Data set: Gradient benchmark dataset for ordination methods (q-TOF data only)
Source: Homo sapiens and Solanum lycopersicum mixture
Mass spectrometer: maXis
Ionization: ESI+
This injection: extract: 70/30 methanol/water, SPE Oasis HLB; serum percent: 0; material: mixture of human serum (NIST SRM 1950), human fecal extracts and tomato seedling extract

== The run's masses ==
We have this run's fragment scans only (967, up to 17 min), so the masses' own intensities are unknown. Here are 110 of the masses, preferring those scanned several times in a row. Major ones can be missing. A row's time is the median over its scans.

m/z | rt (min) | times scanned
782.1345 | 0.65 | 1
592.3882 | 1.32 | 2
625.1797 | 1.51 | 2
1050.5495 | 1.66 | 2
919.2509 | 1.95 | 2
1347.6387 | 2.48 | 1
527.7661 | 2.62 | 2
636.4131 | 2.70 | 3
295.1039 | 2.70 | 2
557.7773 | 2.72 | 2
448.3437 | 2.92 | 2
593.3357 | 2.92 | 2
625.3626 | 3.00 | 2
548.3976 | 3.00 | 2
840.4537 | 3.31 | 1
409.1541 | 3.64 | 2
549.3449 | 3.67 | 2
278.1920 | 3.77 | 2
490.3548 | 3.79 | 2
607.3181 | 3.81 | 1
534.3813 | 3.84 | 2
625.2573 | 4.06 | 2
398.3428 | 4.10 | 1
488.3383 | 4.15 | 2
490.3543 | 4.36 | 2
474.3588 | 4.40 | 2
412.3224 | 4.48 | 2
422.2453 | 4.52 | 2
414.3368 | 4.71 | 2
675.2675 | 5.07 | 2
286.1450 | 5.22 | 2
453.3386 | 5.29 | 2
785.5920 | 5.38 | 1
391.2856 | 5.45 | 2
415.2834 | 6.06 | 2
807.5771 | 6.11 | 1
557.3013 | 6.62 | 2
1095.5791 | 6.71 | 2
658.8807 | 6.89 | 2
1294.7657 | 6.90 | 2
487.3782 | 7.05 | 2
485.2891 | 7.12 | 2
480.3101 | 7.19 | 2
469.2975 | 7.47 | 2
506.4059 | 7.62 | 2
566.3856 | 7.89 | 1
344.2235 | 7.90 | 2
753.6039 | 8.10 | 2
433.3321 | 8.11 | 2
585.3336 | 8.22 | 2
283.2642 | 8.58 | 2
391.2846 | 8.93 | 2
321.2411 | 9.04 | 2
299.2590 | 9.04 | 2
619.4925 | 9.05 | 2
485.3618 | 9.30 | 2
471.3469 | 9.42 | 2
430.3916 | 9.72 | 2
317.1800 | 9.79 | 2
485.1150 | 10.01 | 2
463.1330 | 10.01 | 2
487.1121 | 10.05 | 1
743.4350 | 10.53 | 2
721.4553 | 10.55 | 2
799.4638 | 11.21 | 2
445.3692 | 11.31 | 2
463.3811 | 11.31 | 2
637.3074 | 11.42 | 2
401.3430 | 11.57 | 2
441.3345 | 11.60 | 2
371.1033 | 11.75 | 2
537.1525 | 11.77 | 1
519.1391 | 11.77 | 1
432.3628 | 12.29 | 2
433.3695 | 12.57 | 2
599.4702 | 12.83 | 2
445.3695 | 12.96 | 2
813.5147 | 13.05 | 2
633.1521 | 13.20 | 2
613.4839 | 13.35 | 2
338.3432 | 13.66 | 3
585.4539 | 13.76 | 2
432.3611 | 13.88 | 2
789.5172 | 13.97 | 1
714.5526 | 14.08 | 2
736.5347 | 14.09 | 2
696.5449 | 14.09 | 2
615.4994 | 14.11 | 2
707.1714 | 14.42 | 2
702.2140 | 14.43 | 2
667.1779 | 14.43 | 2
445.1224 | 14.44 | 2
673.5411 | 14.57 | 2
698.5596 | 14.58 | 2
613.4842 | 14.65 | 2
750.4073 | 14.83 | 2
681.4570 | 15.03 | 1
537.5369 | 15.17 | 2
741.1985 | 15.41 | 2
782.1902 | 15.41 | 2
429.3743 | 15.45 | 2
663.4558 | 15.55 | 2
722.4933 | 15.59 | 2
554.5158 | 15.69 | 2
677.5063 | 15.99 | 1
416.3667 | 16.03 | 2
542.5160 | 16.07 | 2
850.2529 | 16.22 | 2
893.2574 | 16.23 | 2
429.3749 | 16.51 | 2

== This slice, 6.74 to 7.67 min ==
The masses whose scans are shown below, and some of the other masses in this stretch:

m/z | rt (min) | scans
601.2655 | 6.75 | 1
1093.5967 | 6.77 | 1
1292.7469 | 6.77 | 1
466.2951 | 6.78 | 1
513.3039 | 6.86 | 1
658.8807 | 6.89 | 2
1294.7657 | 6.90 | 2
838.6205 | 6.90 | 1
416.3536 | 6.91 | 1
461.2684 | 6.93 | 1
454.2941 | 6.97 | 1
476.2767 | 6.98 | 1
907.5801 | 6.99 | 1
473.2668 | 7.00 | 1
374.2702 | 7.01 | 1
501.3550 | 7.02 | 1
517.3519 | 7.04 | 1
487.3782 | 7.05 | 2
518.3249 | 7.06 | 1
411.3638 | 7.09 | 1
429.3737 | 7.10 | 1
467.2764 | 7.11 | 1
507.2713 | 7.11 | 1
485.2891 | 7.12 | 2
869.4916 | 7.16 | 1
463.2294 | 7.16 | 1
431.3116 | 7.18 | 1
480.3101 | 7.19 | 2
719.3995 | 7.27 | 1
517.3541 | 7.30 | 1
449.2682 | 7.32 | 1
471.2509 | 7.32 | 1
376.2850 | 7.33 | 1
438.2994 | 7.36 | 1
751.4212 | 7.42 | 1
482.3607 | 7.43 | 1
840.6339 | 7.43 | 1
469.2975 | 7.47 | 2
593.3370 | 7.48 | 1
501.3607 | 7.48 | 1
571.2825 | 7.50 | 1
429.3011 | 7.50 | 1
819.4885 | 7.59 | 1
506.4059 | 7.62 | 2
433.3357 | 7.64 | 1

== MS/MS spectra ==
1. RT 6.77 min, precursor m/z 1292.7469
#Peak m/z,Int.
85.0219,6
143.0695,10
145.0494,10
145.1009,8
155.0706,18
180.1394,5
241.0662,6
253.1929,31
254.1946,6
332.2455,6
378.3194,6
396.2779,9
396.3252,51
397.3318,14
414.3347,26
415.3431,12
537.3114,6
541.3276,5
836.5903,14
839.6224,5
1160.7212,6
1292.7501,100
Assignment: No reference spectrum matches. Formula: undetermined. Fragments with one fitting formula: 155.0706 C8H11O3+, 145.1009 C11H13+.

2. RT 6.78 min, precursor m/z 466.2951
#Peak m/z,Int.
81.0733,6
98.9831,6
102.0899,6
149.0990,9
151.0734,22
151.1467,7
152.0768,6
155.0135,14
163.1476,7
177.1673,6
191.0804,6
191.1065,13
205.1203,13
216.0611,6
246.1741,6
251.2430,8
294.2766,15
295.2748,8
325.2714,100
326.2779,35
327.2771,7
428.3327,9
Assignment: [M+H]+ of LPE 17:1, C22H44NO7P (rule-based lipid annotation).
Assigned peaks:
163.1476 = C12H19+
191.1065 = C12H15O2+

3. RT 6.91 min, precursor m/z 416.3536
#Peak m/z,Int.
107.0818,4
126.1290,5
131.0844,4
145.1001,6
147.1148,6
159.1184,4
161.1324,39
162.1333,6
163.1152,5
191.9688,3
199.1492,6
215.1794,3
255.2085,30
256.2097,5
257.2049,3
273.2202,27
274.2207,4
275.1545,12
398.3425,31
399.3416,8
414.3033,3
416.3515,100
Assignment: Tentatively Tomatidine, CC1CCC2(NC1)OC1CC3C4CCC5CC(O)CCC5(C)C4CCC3(C)C1C2C (C27H45NO2, [M+H]+). Confidence 0.52. Class: Steroids and steroid derivatives. This scan alone may not settle the call.
Candidates for C27H45NO2 [M+H]+, with the chance of each:
Tomatidine, CC1CCC2(NC1)OC1CC3C4CCC5CC(O)CCC5(C)C4CCC3(C)C1C2C, p=52%
C=C(CN)CCC1OC2CC3C4CCC5CC(O)CCC5(C)C4CCC3(C)C2C1C, p=6%
Teinemine, CC1CCC(C(C)C2C(O)CC3C4CC=C5CC(O)CCC5(C)C4CCC32C)NC1, p=4%
something else, p=38%
Assigned peaks:
161.1324 = C12H17+
199.1492 = C15H19+
215.1794 = C16H23+
273.2202 = C19H29O+
398.3425 = C27H44NO+ loss of H2O
416.3515 = precursor

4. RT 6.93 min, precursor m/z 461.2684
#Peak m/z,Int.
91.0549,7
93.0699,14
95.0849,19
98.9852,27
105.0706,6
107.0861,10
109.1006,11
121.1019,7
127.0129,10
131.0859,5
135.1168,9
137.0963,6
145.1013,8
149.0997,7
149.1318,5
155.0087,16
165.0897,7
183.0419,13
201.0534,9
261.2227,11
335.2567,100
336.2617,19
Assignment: [M+H]+ of C23H41O7P; a weak lead is CCC=CCC=CCC=CCCCCCCCC(=O)OCC(O)COP(=O)(O)OCC or something close to it. Confidence 0.52. Class: Glycerophospholipids.
Candidates for C23H41O7P [M+H]+, with the chance of each:
CCC=CCC=CCC=CCCCCCCCC(=O)OCC(O)COP(=O)(O)OCC, p=24%
CCC=CCC=CCC=CCCCCCCCC(=O)OC(CO)COP(=O)(O)OCC (in silico), p=4%
something else, p=72%
Assigned peaks:
91.0549 = C7H7+
93.0699 = C7H9+
95.0849 = C7H11+
105.0706 = C8H9+
107.0861 = C8H11+
109.1006 = C8H13+
121.1019 = C9H13+
131.0859 = C10H11+
135.1168 = C10H15+
137.0963 = C9H13O+
145.1013 = C11H13+
149.1318 = C11H17+
183.0419 = C5H12O5P+
261.2227 = C18H29O+
335.2567 = C21H35O3+

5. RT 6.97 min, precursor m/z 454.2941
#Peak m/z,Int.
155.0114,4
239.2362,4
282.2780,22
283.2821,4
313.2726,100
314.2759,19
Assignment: [M+H]+ of LPE 16:0, C21H44NO7P (rule-based lipid annotation).
Assigned peaks:
155.0114 = C3H8O5P+
239.2362 = C16H31O+
282.2780 = C18H36NO+
313.2726 = C19H37O3+

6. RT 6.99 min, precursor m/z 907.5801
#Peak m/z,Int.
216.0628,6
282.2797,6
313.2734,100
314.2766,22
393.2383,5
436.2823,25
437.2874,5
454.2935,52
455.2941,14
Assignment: Appears at about the same time as scan 5, and together they fit one molecule, C21H44NO7P, as [M+H]+ there and [2M+H]+ here. The ion is then C42H89N2O14P2+.
Assigned peaks:
216.0628 = C5H15NO6P+
282.2797 = C18H36NO+
313.2734 = C19H37O3+
436.2823 = C21H43NO6P+

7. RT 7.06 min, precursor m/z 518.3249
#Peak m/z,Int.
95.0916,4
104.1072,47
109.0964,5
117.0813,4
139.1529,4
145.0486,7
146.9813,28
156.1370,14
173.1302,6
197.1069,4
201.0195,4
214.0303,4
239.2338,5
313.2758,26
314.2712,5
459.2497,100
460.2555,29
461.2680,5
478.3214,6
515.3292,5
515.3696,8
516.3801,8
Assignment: [M+Na]+ of LPC 16:0, C24H50NO7P. Confidence 0.90.
Assigned peaks:
104.1072 = C5H14NO+
145.0486 = C6H9O4+
146.9813 = C2H5NaO4P+
313.2758 = C22H35N+•
459.2497 = C21H41NaO7P+ loss of C3H9N

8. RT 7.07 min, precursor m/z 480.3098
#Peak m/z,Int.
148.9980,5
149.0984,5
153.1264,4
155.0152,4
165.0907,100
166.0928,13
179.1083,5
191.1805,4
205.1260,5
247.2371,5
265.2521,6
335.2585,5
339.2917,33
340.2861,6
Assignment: [M+H]+ of LPE 18:1, C23H46NO7P (rule-based lipid annotation).
Assigned peaks:
165.0907 = C10H13O2+
265.2521 = C18H33O+
335.2585 = C21H35O3+
340.2861 = C20H38NO3+

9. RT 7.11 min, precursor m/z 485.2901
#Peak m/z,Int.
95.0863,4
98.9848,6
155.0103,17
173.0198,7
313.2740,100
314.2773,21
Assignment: Lipid LPG 16:0 (C22H45O9P, [M+H]+), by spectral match. (lysophosphatidylglycerol).
Assigned peaks:
155.0103 = C3H8O5P+
313.2740 = C19H37O3+

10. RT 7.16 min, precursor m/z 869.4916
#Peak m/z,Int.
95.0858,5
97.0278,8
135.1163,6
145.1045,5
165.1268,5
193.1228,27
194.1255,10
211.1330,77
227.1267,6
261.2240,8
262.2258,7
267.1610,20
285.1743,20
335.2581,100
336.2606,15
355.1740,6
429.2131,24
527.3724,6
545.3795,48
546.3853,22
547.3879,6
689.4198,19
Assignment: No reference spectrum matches. Formula: undetermined. Neutral losses: C12H20O10 to 545.3795. Fragments with one fitting formula: 135.1163 C10H15+, 95.0858 C7H11+.

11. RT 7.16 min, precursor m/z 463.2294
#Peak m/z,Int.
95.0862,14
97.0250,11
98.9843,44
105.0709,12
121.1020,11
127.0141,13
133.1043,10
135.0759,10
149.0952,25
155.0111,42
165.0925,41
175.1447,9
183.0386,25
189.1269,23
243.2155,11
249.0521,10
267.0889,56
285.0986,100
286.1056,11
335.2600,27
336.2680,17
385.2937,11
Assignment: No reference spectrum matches. Formula: undetermined. Fragments with one fitting formula: 121.1020 C9H13+, 95.0862 C7H11+.

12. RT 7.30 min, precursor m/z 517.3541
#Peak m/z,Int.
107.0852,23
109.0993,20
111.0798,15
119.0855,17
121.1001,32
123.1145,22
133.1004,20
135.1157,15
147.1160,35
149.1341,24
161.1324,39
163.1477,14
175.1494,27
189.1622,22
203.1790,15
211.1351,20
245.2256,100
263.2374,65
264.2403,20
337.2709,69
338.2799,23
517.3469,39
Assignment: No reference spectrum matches. Formula: undetermined. Fragments with one fitting formula: 163.1477 C12H19+, 161.1324 C12H17+, 147.1160 C11H15+, 133.1004 C10H13+, 119.0855 C9H11+, 107.0852 C8H11+.

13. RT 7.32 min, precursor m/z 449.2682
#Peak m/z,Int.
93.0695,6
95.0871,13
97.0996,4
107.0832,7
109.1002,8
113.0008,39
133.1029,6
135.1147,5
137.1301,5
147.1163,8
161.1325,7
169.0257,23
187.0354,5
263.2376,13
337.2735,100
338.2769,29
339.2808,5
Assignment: [M+H]+ of C22H41O7P; a weak lead is CCCCCC=CCC=CCCCCCCCC(=O)OCC(O)COP(=O)(O)OC or something close to it. This scan alone may not settle the call. Confidence 0.65.
Assigned peaks:
93.0695 = C7H9+
109.1002 = C8H13+
113.0008 = CH6O4P+
147.1163 = C11H15+
161.1325 = C12H17+
169.0257 = C4H10O5P+
263.2376 = C18H31O+
337.2735 = C21H37O3+

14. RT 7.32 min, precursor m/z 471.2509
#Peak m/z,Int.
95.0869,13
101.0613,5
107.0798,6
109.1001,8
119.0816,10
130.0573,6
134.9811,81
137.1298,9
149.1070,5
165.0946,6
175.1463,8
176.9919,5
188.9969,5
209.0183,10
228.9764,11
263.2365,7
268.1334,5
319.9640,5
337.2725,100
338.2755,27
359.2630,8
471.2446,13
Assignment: Appears at about the same time as scan 13, and together they fit one molecule, C22H41O7P, as [M+H]+ there and [M+Na]+ here. [M+Na]+ of C22H41O7P; a weak lead is CCCCCC=CCC=CCCCCCCCC(=O)OCC(O)COP(=O)(O)OC or something close to it. Another ion of the same compound would help confirm this. Confidence 0.64.
Assigned peaks:
134.9811 = CH5NaO4P+
176.9919 = C3H7NaO5P+
209.0183 = C4H11NaO6P+
263.2365 = C18H31O+
471.2446 = precursor

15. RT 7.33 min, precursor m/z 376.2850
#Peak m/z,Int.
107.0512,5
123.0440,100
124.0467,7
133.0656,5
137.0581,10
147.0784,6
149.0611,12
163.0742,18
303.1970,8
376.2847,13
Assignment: Ion formula probably C23H38NO3+. This scan alone may not settle the call. Confidence 0.85.
Assigned peaks:
123.0440 = C7H7O2+
133.0656 = C9H9O+
303.1970 = C19H27O3+ loss of C4H11N
376.2847 = precursor

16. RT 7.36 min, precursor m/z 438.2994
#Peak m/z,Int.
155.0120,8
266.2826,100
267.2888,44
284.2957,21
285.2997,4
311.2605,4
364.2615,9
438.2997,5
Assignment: The ion is C21H45NO6P+. This scan alone may not settle the call.

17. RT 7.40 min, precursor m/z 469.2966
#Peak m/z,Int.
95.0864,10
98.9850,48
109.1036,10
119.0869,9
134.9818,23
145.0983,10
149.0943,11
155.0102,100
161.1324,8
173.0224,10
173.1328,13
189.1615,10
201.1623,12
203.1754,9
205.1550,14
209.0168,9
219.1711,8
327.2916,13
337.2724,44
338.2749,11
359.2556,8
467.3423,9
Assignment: Tentatively the lipid LPG O-16:1 (C22H45O8P, [M+H]+). This scan alone may not settle the call. Confidence 0.58.
Assigned peaks:
95.0864 = C7H11+
98.9850 = H4O4P+
155.0102 = C3H8O5P+
161.1324 = C12H17+
173.1328 = C13H17+
337.2724 = C21H37O3+

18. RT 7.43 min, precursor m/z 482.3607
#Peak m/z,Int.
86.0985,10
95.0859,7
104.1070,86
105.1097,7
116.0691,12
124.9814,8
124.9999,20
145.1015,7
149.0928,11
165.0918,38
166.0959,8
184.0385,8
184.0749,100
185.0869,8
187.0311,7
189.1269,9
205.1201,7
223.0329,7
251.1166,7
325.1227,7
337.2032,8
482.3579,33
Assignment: The ion is C24H53NO6P+. Confidence 0.93. Class: Glycerophospholipids. This scan alone may not settle the call.
Assigned peaks:
95.0859 = C7H11+
104.1070 = C5H14NO+
124.9999 = C2H6O4P+
145.1015 = C11H13+
165.0918 = C10H13O2+
189.1269 = C13H17O+
482.3579 = precursor

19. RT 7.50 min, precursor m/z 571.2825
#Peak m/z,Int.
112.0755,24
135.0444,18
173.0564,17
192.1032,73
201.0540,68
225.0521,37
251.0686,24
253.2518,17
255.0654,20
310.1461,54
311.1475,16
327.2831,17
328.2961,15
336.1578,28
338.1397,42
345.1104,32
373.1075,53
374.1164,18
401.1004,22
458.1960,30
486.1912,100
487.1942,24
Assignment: [M+H]+ of C34H38N2O6; a weak lead is O=C(C1C=CC(c2ccc3c(c2)OCO3)C(C=Cc2ccc3c(c2)OCO3)C1C(=O)N1CCCCC1)N1CCCCC1 or something close to it. Confidence 0.51. Class: Benzodioxoles.
Candidates for C34H38N2O6 [M+H]+, with the chance of each:
O=C(C1C=CC(c2ccc3c(c2)OCO3)C(C=Cc2ccc3c(c2)OCO3)C1C(=O)N1CCCCC1)N1CCCCC1, p=16%
O=C(C1C=CC(c2ccc3c(c2)OCO3)C(C(=O)N2CCCCC2)C1C=Cc1ccc2c(c1)OCO2)N1CCCCC1, p=13%
Pipercyclobutanamide A(rel), O=C(C=CC1C(C=Cc2ccc3c(c2)OCO3)C(C(=O)N2CCCCC2)C1c1ccc2c(c1)OCO2)N1CCCCC1, p=5%
O=C(C=CC1C(c2ccc3c(c2)OCO3)C=CC(C(=O)N2CCCCC2)C1c1ccc2c(c1)OCO2)N1CCCCC1, p=5%
O=C(C1C(C=Cc2ccc3c(c2)OCO3)C(C=Cc2ccc3c(c2)OCO3)C1C(=O)N1CCCCC1)N1CCCCC1, p=3%
something else, p=58%
Assigned peaks:
112.0755 = C6H10NO+
135.0444 = C8H7O2+
173.0564 = C6H9N2O4+
201.0540 = C12H9O3+
255.0654 = C15H11O4+
310.1461 = C22H18N2+•
336.1578 = C21H22NO3+
338.1397 = C20H20NO4+
345.1104 = C22H17O4+
373.1075 = C23H17O5+
374.1164 = C23H18O5+•
401.1004 = C24H17O6+
458.1960 = C28H28NO5+
486.1912 = C29H28NO6+ loss of C5H11N

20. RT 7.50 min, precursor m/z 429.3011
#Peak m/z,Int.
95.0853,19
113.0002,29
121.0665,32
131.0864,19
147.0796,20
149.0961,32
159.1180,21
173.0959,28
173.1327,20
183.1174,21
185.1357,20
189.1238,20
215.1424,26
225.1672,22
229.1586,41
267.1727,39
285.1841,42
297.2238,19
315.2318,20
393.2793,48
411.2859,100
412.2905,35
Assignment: The ion is C27H41O4+.

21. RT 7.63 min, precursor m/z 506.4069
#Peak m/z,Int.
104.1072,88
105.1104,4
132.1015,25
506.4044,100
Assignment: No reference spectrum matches. Candidate ion formulas, none certain: C27H56NO7+, score 0.67. Fragments with one fitting formula: 104.1072 C5H14NO+. Possible markers: 104.1072 (choline).

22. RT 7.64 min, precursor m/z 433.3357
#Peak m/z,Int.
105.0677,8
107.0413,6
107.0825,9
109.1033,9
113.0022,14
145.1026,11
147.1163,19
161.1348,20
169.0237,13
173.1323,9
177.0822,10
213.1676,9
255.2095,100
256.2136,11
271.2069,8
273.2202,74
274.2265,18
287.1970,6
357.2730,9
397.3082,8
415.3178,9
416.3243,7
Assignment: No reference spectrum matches. Formula: undetermined. Fragments with one fitting formula: 173.1323 C13H17+, 169.0237 C6H5N2O4+, 147.1163 C11H15+.

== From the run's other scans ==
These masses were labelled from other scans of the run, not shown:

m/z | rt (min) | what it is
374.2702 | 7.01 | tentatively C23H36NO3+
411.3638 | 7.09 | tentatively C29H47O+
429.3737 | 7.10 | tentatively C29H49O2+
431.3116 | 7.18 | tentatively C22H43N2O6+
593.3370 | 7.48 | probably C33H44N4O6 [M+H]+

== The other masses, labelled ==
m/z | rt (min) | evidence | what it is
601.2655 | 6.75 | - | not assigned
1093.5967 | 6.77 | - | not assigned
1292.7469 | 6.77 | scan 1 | not assigned
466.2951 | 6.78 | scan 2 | LPE 17:1, C22H44NO7P [M+H]+
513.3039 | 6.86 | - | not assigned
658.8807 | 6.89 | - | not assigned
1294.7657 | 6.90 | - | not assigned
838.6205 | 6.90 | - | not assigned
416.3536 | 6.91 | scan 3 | tentatively Tomatidine, C27H45NO2 [M+H]+
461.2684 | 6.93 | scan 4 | tentatively CCC=CCC=CCC=CCCCCCCCC(=O)OCC(O)COP(=O)(O)OCC or an isomer, C23H41O7P [M+H]+
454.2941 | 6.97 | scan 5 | LPE 16:0, C21H44NO7P [M+H]+
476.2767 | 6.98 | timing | probably [M+Na]+ of the molecule that gives 454.2941 (LPE 16:0)
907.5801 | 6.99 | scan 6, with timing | probably [2M+H]+ of the molecule that gives 454.2941 (LPE 16:0)
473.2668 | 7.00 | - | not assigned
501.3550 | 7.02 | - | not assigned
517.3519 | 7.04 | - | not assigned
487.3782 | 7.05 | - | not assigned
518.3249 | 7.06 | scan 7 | LPC 16:0, C24H50NO7P [M+Na]+
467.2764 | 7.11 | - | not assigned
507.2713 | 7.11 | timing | probably [M+Na]+ of the molecule that gives 485.2891 (putatively LPG 16:0)
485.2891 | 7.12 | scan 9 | putatively LPG 16:0, C22H45O9P [M+H]+
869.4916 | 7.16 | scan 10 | not assigned
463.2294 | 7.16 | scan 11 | not assigned
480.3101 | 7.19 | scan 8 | LPE 18:1, C23H46NO7P [M+H]+
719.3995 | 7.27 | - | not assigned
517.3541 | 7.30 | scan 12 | not assigned
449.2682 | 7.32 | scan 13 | tentatively CCCCCC=CCC=CCCCCCCCC(=O)OCC(O)COP(=O)(O)OC or an isomer, C22H41O7P [M+H]+
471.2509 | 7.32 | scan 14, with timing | probably [M+Na]+ of the molecule that gives 449.2682 (tentatively CCCCCC=CCC=CCCCCCCCC(=O)OCC(O)COP(=O)(O)OC or an isomer)
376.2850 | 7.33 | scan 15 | tentatively C23H38NO3+
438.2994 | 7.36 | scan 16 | probably C21H45NO6P+
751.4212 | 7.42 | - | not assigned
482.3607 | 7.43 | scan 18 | probably C24H53NO6P+
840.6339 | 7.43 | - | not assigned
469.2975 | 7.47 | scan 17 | tentatively LPG O-16:1, C22H45O8P [M+H]+
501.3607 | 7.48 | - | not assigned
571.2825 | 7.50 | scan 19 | tentatively O=C(C1C=CC(c2ccc3c(c2)OCO3)C(C=Cc2ccc3c(c2)OCO3)C1C(=O)N1CCCCC1)N1CCCCC1 or an isomer, C34H38N2O6 [M+H]+
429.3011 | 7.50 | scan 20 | probably C27H41O4+
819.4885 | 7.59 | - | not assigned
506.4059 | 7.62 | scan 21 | not assigned
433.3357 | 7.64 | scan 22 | not assigned

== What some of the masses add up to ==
- At 6.97 min, 3 masses probably come from one molecule, LPE 16:0 (C21H44NO7P): 454.2941 [M+H]+, 476.2767 [M+Na]+ and 907.5801 [2M+H]+.
- At 7.12 min, 2 masses probably come from one molecule, putatively LPG 16:0 (C22H45O9P): 485.2891 [M+H]+ and 507.2713 [M+Na]+.
- At 7.32 min, 2 masses probably come from one molecule, tentatively CCCCCC=CCC=CCCCCCCCC(=O)OCC(O)COP(=O)(O)OC or an isomer (C22H41O7P): 449.2682 [M+H]+ and 471.2509 [M+Na]+.